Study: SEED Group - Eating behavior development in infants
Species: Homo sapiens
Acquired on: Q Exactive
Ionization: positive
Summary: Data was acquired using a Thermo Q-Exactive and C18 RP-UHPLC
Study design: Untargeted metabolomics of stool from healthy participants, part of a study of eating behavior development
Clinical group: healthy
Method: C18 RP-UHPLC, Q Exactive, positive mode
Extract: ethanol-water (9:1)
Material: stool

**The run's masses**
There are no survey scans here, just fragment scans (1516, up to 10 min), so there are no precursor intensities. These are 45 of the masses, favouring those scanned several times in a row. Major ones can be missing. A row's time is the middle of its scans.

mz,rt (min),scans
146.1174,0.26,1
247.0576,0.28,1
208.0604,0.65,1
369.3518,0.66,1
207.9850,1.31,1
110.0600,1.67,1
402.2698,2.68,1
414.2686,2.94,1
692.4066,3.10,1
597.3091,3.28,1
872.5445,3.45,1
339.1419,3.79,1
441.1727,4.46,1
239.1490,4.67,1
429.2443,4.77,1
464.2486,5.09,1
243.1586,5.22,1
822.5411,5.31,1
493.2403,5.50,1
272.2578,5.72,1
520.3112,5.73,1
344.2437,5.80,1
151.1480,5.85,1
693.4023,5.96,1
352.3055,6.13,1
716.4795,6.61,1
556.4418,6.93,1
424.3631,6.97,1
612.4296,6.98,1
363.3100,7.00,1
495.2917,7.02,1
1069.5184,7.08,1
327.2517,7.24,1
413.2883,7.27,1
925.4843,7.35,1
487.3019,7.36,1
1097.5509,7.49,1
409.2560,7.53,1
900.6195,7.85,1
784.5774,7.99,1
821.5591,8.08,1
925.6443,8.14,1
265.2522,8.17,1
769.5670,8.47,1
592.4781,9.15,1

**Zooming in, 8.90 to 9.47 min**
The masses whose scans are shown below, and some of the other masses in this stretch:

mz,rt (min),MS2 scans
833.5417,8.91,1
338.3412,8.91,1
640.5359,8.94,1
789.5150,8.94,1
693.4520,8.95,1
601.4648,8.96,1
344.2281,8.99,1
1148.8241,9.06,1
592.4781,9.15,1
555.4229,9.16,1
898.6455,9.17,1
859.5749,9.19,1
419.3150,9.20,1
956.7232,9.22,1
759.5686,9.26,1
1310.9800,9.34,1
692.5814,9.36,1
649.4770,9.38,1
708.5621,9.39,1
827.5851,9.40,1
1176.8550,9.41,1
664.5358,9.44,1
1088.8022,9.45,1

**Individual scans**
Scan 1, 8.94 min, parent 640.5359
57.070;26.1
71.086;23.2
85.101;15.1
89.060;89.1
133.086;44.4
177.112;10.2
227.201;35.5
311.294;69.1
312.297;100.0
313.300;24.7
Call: Ion formula C34H74NO9+; adduct and structure open. Likely class: Organooxygen compounds.
Peak assignments: 311.294 = C20H39O2+; 227.201 = C14H27O2+; 85.101 = C6H13+; 71.086 = C5H11+; 57.070 = C4H9+

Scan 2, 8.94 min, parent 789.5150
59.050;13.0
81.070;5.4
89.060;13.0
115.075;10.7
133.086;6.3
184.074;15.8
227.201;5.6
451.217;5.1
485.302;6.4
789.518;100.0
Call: Fragments with one fitting formula: 89.060 C4H9O2+, 81.070 C6H9+, 59.050 C3H7O+.

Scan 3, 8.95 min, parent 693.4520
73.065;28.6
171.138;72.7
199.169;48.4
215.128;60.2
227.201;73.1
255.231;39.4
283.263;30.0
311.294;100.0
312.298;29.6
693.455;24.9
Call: Ion formula probably C37H66NaO10+. A better scan would help confirm this.
Peak assignments: 693.455 = precursor; 311.294 = C20H39O2+; 283.263 = C18H35O2+; 255.231 = C16H31O2+; 227.201 = C14H27O2+; 215.128 = C11H19O4+; 199.169 = C12H23O2+; 171.138 = C10H19O2+; 73.065 = C4H9O+

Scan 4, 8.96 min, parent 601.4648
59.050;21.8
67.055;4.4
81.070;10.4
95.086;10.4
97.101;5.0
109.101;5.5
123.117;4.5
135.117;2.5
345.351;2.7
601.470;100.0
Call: Candidate ion formulas, none certain: C34H65O8+, score 0.52; C38H65O3S+, score 0.31. Top candidate: [M+H]+ of C34H64O8. Assuming C34H65O8+: assigned ions: 345.351 C25H45+, 135.117 C10H15+, 123.117 C9H15+, 109.101 C8H13+, 97.101 C7H13+, 95.086 C7H11+, 81.070 C6H9+, 67.055 C5H7+, 59.050 C3H7O+.

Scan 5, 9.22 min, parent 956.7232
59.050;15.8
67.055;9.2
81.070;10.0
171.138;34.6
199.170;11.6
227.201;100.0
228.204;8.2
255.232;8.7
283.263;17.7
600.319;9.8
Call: Fragments with one fitting formula: 81.070 C6H9+, 67.055 C5H7+, 59.050 C3H7O+.

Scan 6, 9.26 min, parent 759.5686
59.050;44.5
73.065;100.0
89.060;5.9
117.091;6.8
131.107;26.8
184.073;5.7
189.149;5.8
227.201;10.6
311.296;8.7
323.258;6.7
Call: Fragments with one fitting formula: 117.091 C6H13O2+, 89.060 C4H9O2+, 73.065 C4H9O+, 59.050 C3H7O+.

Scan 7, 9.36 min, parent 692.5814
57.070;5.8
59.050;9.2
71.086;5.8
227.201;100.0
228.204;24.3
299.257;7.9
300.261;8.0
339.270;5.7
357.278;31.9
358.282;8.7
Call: Ion C42H78NO6+, likely [M+NH4]+ of C42H74O6; structure open.
Peak assignments: 357.278 = C24H37O2+; 339.270 = C24H35O+; 299.257 = C18H35O3+; 227.201 = C14H27O2+; 71.086 = C5H11+; 59.050 = C3H7O+; 57.070 = C4H9+
Possible structures for C42H74O6 [M+NH4]+ (probability): CCCCCCCCCCCCCCCCCC(=O)OC1CCC2(C)C(C1)CC(O)C1C2CC(O)C2(C)C(C(C)CCC(=O)O)CCC12 (7%); CCCCCCC(O)CCCCCCCCCCC(=O)OC1CCC2(C)C(CCC3C2CC(O)C2(C)C(C(C)CCC(=O)O)CCC32)C1 (in silico) (4%); CCCCCCC(O)CCCCCCCCCCC(=O)OC1CCC2(C)C(C1)CC(O)C1C2CCC2(C)C(C(C)CCC(=O)O)CCC12 (in silico) (4%); something else (85%)

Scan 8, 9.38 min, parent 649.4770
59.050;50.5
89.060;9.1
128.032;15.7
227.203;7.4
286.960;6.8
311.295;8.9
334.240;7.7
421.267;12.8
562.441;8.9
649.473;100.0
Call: Ion C35H66N2NaO7+, likely [M+Na]+ of C35H66N2O7; structure open. A better scan would help confirm this.
Peak assignments: 649.473 = precursor; 562.441 = C32H61NNaO5+ loss of C3H5NO2; 421.267 = C21H38N2NaO5+; 311.295 = C20H39O2+; 128.032 = C3H7NNaO3+; 59.050 = C3H7O+
Possible structures for C35H66N2O7 [M+Na]+ (probability): CC(C)CCCCCCCCCCC(=O)OC(CCCCCCCCCCC(C)C)CC(=O)NCC(=O)NC(CO)C(=O)O (in silico) (8%); NAGlySer 14:0/16:0, CCCCCCCCCCCCCC(=O)OC(CCCCCCCC)CCCCCCC(=O)NCC(=O)NC(CO)C(=O)O (6%); CCCCCCCCCCCCCC(=O)OC(CCCCCCCCCCCCC)CC(=O)NCC(=O)NC(CO)C(=O)O (in silico) (4%); something else (82%)

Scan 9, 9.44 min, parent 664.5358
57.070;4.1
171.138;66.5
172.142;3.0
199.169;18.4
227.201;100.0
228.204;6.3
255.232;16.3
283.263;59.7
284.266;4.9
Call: [M+NH4]+ of C36H70O9; a weak lead is CCCCCCCCCCCCCCCC(=O)OCCOCCOCCOCCOCCOCCOC(=O)CCCCCCC or something close to it. Likely class: Fatty Acyls.
Peak assignments: 283.263 = C18H35O2+; 255.232 = C16H31O2+; 227.201 = C14H27O2+; 199.169 = C12H23O2+; 171.138 = C10H19O2+; 57.070 = C4H9+
Possible structures for C36H70O9 [M+NH4]+ (probability): CCCCCCCCCCCCCCCC(=O)OCCOCCOCCOCCOCCOCCOC(=O)CCCCCCC (29%); CCCCCCCCCCCC(=O)OCCOCCOCCOCCOCCOCCOC(=O)CCCCCCCCCCC (28%); CCCCCCCCCCCCCC(=O)OCCOCCOCCOCCOCCOCCOC(=O)CCCCCCCCC (in silico) (4%); something else (39%)

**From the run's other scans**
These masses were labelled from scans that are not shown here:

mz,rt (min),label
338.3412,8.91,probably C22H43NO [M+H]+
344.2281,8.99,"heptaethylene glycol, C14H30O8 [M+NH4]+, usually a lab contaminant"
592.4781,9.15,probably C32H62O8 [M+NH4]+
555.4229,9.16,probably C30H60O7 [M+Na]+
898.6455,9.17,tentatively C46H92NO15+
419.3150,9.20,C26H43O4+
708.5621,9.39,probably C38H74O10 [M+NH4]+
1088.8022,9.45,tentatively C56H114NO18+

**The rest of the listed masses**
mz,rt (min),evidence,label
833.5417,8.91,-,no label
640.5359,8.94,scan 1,C34H74NO9+
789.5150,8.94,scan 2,no label
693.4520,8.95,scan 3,tentatively C37H66NaO10+
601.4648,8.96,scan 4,no label
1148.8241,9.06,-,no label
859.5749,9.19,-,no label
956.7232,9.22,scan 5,no label
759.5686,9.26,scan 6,no label
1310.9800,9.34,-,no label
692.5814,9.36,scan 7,probably C42H74O6 [M+NH4]+
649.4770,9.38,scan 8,probably C35H66N2O7 [M+Na]+
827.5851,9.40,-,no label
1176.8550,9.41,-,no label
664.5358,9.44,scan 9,"tentatively CCCCCCCCCCCCCCCC(=O)OCCOCCOCCOCCOCCOCCOC(=O)CCCCCCC or an isomer, C36H70O9 [M+NH4]+, usually a lab contaminant"